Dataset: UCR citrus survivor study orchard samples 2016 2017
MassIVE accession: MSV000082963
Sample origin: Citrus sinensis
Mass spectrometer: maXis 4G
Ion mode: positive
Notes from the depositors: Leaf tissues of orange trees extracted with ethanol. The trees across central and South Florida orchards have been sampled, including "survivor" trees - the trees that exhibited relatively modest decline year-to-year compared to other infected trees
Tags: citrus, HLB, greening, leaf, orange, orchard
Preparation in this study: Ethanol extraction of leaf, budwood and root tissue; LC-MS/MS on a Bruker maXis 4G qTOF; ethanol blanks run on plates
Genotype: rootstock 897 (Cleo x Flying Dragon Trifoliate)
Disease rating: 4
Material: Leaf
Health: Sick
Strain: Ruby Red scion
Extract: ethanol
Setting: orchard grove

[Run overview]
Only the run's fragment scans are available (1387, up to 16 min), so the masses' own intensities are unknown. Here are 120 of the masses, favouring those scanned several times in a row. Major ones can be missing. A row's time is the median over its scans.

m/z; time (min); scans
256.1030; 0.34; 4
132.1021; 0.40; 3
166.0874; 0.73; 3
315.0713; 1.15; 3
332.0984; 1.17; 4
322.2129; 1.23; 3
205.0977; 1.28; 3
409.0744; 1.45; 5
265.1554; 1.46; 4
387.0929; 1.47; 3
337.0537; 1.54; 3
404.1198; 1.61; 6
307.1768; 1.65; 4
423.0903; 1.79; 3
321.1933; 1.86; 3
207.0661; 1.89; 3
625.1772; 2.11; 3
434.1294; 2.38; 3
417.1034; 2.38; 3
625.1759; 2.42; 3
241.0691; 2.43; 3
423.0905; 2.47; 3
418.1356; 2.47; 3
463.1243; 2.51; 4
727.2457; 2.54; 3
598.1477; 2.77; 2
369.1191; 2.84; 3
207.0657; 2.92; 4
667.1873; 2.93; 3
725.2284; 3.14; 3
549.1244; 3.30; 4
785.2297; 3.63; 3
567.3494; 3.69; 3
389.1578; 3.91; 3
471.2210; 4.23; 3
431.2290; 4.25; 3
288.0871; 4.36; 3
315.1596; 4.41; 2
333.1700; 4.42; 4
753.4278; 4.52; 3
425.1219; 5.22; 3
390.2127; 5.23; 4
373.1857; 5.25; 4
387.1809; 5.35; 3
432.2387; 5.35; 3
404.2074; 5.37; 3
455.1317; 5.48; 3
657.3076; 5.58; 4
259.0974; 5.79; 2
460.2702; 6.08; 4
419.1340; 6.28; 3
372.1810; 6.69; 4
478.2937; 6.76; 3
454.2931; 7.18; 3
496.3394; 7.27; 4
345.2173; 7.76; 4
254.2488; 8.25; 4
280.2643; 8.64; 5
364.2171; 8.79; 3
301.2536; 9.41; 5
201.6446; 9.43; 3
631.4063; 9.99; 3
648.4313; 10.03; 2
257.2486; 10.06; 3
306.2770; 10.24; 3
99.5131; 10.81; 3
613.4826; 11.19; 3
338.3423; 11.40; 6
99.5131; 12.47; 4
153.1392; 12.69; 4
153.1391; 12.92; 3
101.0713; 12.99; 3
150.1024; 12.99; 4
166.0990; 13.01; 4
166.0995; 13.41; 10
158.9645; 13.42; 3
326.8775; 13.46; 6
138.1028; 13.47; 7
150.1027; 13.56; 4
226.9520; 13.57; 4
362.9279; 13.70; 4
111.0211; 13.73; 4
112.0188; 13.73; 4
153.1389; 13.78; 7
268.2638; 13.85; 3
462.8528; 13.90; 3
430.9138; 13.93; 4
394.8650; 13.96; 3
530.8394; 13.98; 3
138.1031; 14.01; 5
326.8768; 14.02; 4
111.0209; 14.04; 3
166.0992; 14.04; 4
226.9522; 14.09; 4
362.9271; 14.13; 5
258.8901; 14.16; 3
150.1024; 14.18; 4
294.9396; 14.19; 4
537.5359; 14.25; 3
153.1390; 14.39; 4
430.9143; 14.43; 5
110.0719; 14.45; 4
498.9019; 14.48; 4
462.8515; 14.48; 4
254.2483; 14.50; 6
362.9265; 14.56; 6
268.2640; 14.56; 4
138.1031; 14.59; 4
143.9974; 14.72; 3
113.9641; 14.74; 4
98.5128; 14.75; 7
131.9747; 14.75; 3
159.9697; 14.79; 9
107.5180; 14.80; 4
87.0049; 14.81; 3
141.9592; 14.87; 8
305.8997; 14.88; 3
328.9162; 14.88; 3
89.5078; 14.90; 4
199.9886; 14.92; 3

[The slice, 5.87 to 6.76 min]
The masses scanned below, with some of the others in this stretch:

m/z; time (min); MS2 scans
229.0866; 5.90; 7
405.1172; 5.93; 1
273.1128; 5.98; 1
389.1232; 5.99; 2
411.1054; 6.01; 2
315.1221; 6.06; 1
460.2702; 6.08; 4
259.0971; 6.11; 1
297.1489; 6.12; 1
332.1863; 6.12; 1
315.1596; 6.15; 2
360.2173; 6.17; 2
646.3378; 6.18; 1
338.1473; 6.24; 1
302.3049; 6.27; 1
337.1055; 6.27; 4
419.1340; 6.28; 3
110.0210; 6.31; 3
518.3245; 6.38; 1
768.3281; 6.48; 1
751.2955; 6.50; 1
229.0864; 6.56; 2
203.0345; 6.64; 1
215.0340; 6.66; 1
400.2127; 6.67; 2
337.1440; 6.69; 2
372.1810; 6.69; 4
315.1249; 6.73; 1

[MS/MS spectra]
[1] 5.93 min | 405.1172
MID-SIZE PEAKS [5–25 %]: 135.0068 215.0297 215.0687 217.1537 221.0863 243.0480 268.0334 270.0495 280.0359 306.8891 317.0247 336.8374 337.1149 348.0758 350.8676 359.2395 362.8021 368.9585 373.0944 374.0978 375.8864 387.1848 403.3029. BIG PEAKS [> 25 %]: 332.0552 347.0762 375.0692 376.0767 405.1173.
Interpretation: Likely formula C20H20O9 ([M+H]+, ion C20H21O9+). Likely class: Flavonoids.
Possible structures for C20H20O9 [M+H]+ (probability):
5,3'-dihydroxy-3,6,7,8,4'-pentamethoxyflavone, COc1ccc(-c2oc3c(OC)c(OC)c(OC)c(O)c3c(=O)c2OC)cc1O 19%
5,4'-Dihydroxy-3,6,7,8,3'-pentamethoxyflavone, COc1cc(-c2oc3c(OC)c(OC)c(OC)c(O)c3c(=O)c2OC)ccc1O 17%
other 64%
Peak formulas, by exact mass:
215.0687 C13H11O3+ (loss of C7H10O6)
243.0480 C10H11O7+ (loss of C10H10O2)
347.0762 C17H15O8+ (loss of C3H6O)
373.0944 C19H17O8+ (loss of CH4O)
375.0692 C18H15O9+ (loss of C2H6)
405.1173 C20H21O9+ (precursor)

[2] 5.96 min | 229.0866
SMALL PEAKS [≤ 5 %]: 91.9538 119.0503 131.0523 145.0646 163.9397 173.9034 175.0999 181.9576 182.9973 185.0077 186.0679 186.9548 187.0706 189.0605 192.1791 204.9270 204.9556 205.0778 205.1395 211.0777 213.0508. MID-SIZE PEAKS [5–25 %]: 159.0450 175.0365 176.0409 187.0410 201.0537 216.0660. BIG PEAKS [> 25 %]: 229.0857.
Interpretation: Composition C14H13O3+; not identified further.

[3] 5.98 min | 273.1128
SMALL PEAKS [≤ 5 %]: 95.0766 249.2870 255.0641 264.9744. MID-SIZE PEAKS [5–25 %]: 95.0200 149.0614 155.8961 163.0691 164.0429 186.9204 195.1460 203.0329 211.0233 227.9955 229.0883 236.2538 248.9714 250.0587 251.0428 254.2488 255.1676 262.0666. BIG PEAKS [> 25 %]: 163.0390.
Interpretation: Likely formula C16H16O4 ([M+H]+, ion C16H17O4+). This scan alone may not settle the call.
Possible structures for C16H16O4 [M+H]+ (probability):
2-oxo-2H-chromen-7-yl cyclohexanecarboxylate, O=C(Oc1ccc2ccc(=O)oc2c1)C1CCCCC1 28%
Marminal, CC(=CCOc1ccc2ccc(=O)oc2c1)CCC=O 4%
other 68%
Peak formulas, by exact mass:
163.0390 C9H7O3+ (loss of C7H10O)
203.0329 C11H7O4+ (loss of C5H10)

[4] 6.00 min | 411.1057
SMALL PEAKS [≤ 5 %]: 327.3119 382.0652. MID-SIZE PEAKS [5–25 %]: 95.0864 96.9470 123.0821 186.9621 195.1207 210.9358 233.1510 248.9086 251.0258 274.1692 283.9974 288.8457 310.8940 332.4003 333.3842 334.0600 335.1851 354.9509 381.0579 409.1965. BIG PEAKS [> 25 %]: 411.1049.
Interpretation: Ion formula probably C20H20NaO8+. This scan alone may not settle the call.

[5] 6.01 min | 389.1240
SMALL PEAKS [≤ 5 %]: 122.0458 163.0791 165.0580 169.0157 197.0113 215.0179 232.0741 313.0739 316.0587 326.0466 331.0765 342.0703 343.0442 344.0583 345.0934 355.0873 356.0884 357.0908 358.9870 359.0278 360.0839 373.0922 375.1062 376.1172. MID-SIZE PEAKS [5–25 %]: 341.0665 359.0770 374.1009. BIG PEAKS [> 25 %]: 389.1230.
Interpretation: C20H20O8, [M+H]+: 5-Demethylnobiletin or an isomer (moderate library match). COc1ccc(-c2cc(=O)c3c(O)c(OC)c(OC)c(OC)c3o2)cc1OC. Belongs to Phenylpropanoids and polyketides / Flavonoids.
Peak formulas, by exact mass:
215.0179 C8H7O7+ (loss of C12H14O)
341.0665 C18H13O7+
345.0934 C18H17O7+ (loss of C2H4O)
359.0770 C18H15O8+ (loss of C2H6)
373.0922 C19H17O8+ (loss of CH4)
389.1230 C20H21O8+ (precursor)

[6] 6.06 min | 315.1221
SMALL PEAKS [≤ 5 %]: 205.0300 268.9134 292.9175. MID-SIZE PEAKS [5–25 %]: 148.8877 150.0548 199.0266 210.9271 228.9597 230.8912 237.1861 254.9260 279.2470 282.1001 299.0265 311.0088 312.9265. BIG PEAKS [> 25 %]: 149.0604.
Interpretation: Likely formula C18H18O5 ([M+H]+, ion C18H19O5+). This scan alone may not settle the call.
Possible structures for C18H18O5 [M+H]+ (probability):
Diethylene glycol dibenzoate, O=C(OCCOCCOC(=O)c1ccccc1)c1ccccc1 37%
other 63%
Peak formulas, by exact mass:
149.0604 C9H9O2+ (loss of C9H10O3)

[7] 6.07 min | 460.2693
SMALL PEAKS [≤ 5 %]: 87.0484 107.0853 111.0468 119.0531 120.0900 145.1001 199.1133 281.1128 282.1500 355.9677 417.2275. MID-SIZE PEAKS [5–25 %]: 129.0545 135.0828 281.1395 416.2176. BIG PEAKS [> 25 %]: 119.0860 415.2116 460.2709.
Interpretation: Ion formula probably C26H38NO6+.
Peak formulas, by exact mass:
119.0860 C9H11+
129.0545 C6H9O3+
281.1395 C15H21O5+ (loss of C11H17NO)
415.2116 C24H31O6+ (loss of C2H7N)
460.2709 C26H38NO6+ (precursor)

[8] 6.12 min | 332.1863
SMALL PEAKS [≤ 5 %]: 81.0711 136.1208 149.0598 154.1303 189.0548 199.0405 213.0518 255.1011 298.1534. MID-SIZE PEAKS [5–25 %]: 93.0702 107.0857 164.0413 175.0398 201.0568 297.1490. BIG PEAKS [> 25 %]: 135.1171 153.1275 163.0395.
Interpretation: Likely formula C19H22O4 ([M+NH4]+, ion C19H26NO4+).
Possible structures for C19H22O4 [M+NH4]+ (probability):
CC(=CCOc1ccc2ccc(=O)oc2c1)CCC1OC1(C)C 10%
C=C(C)C(O)CCC(C)=CCOc1ccc2ccc(=O)oc2c1 3%
other 87%
Peak formulas, by exact mass:
93.0702 C7H9+
107.0857 C8H11+
135.1171 C10H15+ (loss of C9H11NO4)
149.0598 C9H9O2+ (loss of C10H17NO2)
153.1275 C10H17O+ (loss of C9H9NO3)
163.0395 C9H7O3+ (loss of C10H19NO)
175.0398 C10H7O3+ (loss of C9H19NO)
297.1490 C19H21O3+ (loss of H2O + NH3)

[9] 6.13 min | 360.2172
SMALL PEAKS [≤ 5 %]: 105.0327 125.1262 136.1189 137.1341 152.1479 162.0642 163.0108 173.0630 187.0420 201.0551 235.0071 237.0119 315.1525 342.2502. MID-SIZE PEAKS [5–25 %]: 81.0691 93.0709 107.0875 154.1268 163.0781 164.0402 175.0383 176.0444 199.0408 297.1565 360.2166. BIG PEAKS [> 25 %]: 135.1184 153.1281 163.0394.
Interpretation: Ion formula probably C21H30NO4+. This scan alone may not settle the call.
Peak formulas, by exact mass:
81.0691 C6H9+
93.0709 C7H9+
105.0327 C7H5O+
153.1281 C10H17O+
163.0394 C9H7O3+ (loss of C12H23NO)
175.0383 C10H7O3+ (loss of C11H23NO)
201.0551 C12H9O3+ (loss of C9H21NO)

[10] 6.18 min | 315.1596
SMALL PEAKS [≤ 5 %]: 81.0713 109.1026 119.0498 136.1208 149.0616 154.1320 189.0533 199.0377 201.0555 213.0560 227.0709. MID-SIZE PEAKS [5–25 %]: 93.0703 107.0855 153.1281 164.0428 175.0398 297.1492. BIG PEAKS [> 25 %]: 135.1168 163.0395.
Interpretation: Comes out with scan 8, and together they fit one molecule, C19H22O4, as [M+NH4]+ there and [M+H]+ here. So this ion is probably C19H23O4+.
Peak formulas, by exact mass:
93.0703 C7H9+
107.0855 C8H11+
135.1168 C10H15+ (loss of C9H8O4)
153.1281 C10H17O+ (loss of C9H6O3)
163.0395 C9H7O3+ (loss of C10H16O)
175.0398 C10H7O3+ (loss of C9H16O)
199.0377 C12H7O3+ (loss of C7H16O)
201.0555 C12H9O3+ (loss of C7H14O)
297.1492 C19H21O3+ (loss of H2O)

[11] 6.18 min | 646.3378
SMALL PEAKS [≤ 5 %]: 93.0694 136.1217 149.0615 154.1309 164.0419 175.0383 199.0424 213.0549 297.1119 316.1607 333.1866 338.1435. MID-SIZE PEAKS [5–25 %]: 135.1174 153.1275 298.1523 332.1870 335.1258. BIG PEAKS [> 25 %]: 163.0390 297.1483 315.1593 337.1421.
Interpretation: Comes out with scan 8, and the two masses fit one molecule, C19H22O4, as [M+NH4]+ there and [2M+NH4]+ here. The ion is then C38H48NO8+.
Peak formulas, by exact mass:
135.1174 C10H15+
153.1275 C10H17O+
163.0390 C9H7O3+
175.0383 C10H7O3+
297.1119 C18H17O4+
297.1483 C19H21O3+
315.1593 C19H23O4+
332.1870 C19H26NO4+
335.1258 C21H19O4+
337.1421 C21H21O4+

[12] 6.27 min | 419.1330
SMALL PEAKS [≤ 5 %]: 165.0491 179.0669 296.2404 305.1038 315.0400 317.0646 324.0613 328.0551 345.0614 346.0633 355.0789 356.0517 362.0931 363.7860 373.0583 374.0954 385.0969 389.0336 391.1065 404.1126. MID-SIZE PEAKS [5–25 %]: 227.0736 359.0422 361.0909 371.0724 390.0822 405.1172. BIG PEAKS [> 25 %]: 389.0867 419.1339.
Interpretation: Likely formula C21H22O9 ([M+H]+, ion C21H23O9+). Likely class: Flavonoids.
Possible structures for C21H22O9 [M+H]+ (probability):
Natsudaidain, COc1ccc(-c2oc3c(OC)c(OC)c(OC)c(OC)c3c(=O)c2O)cc1OC 7%
8-Hydroxy-3,5,7,3',4',5'-hexamethoxyflavone, COc1cc(-c2oc3c(O)c(OC)cc(OC)c3c(=O)c2OC)cc(OC)c1OC 5%
other 88%
Peak formulas, by exact mass:
305.1038 C16H17O6+ (loss of C5H6O3)
317.0646 C16H13O7+ (loss of C5H10O2)
345.0614 C17H13O8+ (loss of C4H10O)
355.0789 C19H15O7+
361.0909 C18H17O8+ (loss of C3H6O)
371.0724 C19H15O8+
389.0867 C19H17O9+ (loss of C2H6)
405.1172 C20H21O9+ (loss of CH2)
419.1339 C21H23O9+ (precursor)

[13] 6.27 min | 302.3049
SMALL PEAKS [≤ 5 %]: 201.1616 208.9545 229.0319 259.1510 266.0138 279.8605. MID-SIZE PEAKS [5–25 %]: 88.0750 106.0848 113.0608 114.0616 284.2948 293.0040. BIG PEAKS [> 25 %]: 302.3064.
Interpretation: Composition C18H40NO2+; not identified further.

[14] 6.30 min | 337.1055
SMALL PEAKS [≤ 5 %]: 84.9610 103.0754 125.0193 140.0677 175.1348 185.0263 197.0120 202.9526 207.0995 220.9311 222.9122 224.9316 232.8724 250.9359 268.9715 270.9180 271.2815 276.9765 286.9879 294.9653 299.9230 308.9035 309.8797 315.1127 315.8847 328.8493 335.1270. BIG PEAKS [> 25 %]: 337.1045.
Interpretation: Ion formula probably C18H18NaO5+. This ion alone may not settle the call.

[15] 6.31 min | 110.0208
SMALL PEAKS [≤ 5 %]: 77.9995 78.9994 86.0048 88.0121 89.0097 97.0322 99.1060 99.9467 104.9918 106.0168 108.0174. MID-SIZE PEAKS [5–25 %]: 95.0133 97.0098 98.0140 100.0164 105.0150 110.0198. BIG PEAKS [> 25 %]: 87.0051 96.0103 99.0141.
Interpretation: Reads as inorganic or metal-containing ion. This scan alone may not settle the call.

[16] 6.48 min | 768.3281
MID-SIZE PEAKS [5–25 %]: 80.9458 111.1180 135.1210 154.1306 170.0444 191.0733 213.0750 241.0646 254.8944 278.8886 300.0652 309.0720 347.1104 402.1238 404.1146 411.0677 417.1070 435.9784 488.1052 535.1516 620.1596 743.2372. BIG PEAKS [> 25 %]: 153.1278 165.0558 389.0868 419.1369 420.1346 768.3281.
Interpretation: Ion formula probably C33H54NO19+.
Peak formulas, by exact mass:
111.1180 C8H15+
153.1278 C10H17O+
165.0558 C9H9O3+
170.0444 C7H8NO4+
213.0750 C10H13O5+
300.0652 C19H10NO3+
347.1104 C18H19O7+
389.0868 C19H17O9+
419.1369 C14H27O14+
488.1052 C12H26NO19+
535.1516 C18H31O18+
768.3281 C33H54NO19+ (precursor)

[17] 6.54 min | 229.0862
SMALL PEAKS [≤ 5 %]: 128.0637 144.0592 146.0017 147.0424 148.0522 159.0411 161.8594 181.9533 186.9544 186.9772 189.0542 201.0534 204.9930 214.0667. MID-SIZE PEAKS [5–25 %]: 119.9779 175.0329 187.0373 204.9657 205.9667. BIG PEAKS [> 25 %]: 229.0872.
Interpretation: Composition C14H13O3+; not identified further. This scan alone may not settle the call.

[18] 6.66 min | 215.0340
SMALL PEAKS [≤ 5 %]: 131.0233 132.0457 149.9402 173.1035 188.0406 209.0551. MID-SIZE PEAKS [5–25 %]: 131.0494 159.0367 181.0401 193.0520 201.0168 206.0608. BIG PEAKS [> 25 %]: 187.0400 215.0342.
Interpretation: Ion formula probably C12H7O4+.
Possible structures for C12H6O4 [M+H]+ (probability):
O=Cc1oc2c(c1C(=O)c1coc3c1C3)C2 16%
O=C1C=CC(C2=CC(=O)C(=O)C=C2)=CC1=O 4%
other 80%
Peak formulas, by exact mass:
131.0494 C9H7O+ (loss of C3O3)
187.0400 C11H7O3+ (loss of CO)
215.0342 C12H7O4+ (precursor)

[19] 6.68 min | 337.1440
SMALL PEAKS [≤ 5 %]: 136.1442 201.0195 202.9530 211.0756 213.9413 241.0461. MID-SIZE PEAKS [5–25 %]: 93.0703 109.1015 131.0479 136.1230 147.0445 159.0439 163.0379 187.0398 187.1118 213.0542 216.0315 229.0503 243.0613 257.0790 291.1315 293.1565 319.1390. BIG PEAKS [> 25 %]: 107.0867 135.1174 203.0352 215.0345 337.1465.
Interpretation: Candidate ion formulas, none certain: C21H21O4+, score 0.71. If C21H21O4+: fragment formulas: 257.0790 C15H13O4+, 229.0503 C13H9O4+, 215.0345 C12H7O4+, 213.0542 C13H9O3+, 211.0756 C14H11O2+, 203.0352 C11H7O4+, 187.1118 C13H15O+, 187.0398 C11H7O3+, 163.0379 C9H7O3+, 159.0439 C10H7O2+, 147.0445 C9H7O2+, 135.1174 C10H15+, 131.0479 C9H7O+, 109.1015 C8H13+, 107.0867 C8H11+, 93.0703 C7H9+.

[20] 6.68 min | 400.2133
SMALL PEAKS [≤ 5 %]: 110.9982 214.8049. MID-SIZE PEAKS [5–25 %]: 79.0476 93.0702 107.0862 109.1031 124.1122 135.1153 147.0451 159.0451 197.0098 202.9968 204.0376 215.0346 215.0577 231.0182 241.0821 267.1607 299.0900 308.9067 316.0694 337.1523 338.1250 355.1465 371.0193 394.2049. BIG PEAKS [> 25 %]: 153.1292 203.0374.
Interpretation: Ion formula probably C23H30NO5+. This scan alone may not settle the call.
Peak formulas, by exact mass:
93.0702 C7H9+
107.0862 C8H11+
135.1153 C10H15+
147.0451 C9H7O2+
159.0451 C10H7O2+
215.0346 C12H7O4+ (loss of C11H23NO)
299.0900 C17H15O5+ (loss of C6H15N)

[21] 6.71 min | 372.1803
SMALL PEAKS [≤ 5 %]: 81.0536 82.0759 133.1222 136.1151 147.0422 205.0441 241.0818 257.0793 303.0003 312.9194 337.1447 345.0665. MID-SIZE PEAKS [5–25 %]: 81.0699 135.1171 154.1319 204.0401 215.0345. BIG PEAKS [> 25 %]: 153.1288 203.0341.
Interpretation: Likely formula C21H22O5 ([M+NH4]+, ion C21H26NO5+). Likely class: Coumarins and derivatives. This scan alone may not settle the call.
Possible structures for C21H22O5 [M+NH4]+ (probability):
Epoxybergamottin, CC(=CCOc1c2ccoc2cc2oc(=O)ccc12)CCC1OC1(C)C 15%
other 85%
Peak formulas, by exact mass:
81.0699 C6H9+
135.1171 C10H15+
203.0341 C11H7O4+ (loss of C10H19NO)
215.0345 C12H7O4+ (loss of C9H19NO)
337.1447 C21H21O4+ (loss of H2O + NH3)

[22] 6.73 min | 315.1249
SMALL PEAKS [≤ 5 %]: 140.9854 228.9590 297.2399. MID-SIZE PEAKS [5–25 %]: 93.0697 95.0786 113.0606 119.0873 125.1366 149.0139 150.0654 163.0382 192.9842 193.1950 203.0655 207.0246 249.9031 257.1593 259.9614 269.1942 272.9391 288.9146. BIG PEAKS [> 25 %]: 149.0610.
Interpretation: Ion formula probably C18H19O5+. This scan alone may not settle the call.

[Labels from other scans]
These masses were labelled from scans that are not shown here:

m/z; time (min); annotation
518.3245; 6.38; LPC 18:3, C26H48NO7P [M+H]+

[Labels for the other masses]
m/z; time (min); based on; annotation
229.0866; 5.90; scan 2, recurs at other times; probably C14H13O3+ (perhaps background, or a peak's tail)
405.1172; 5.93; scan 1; probably C20H20O9 [M+H]+
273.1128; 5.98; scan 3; probably C16H16O4 [M+H]+
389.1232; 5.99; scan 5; tentatively 5-Demethylnobiletin or an isomer, C20H20O8 [M+H]+
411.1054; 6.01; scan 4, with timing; probably [M+Na]+ of the molecule that gives 389.1232 (tentatively 5-Demethylnobiletin or an isomer)
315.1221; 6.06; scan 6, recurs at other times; probably C18H18O5 [M+H]+ (perhaps background, or a peak's tail)
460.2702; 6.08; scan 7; tentatively C26H38NO6+
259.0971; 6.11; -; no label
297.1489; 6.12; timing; probably [M+H-H2O]+ of the molecule that gives 332.1863 (C19H22O4)
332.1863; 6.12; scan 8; probably C19H22O4 [M+NH4]+
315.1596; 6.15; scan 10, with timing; probably [M+H]+ of the molecule that gives 332.1863 (C19H22O4)
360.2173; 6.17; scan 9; tentatively C21H30NO4+
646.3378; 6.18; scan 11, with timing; probably [2M+NH4]+ of the molecule that gives 332.1863 (C19H22O4)
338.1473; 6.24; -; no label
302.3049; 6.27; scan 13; probably C18H40NO2+
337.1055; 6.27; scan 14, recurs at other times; tentatively C18H18NaO5+ (perhaps background, or a peak's tail)
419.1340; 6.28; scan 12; probably C21H22O9 [M+H]+
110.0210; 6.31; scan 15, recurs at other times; probably an inorganic or metal-containing ion (perhaps background, or a peak's tail)
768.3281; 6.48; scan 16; tentatively C33H54NO19+
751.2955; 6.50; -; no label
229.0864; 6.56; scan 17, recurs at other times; probably C14H13O3+ (perhaps background, or a peak's tail)
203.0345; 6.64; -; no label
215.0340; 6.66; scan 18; tentatively C12H7O4+
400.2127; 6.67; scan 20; tentatively C23H30NO5+
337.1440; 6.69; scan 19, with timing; probably [M+H-H2O]+ of the molecule that gives 372.1810 (C21H22O5)
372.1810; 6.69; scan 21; probably C21H22O5 [M+NH4]+
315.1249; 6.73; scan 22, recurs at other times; tentatively C18H19O5+ (perhaps background, or a peak's tail)

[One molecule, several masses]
- At 5.99 min, 2 masses probably come from one molecule, tentatively 5-Demethylnobiletin or an isomer (C20H20O8): 389.1232 [M+H]+ and 411.1054 [M+Na]+.
- At 6.12 min, 4 masses probably come from one molecule, C19H22O4: 332.1863 [M+NH4]+, 315.1596 [M+H]+, 297.1489 [M+H-H2O]+ and 646.3378 [2M+NH4]+.
- At 6.69 min, 2 masses probably come from one molecule, C21H22O5: 372.1810 [M+NH4]+ and 337.1440 [M+H-H2O]+.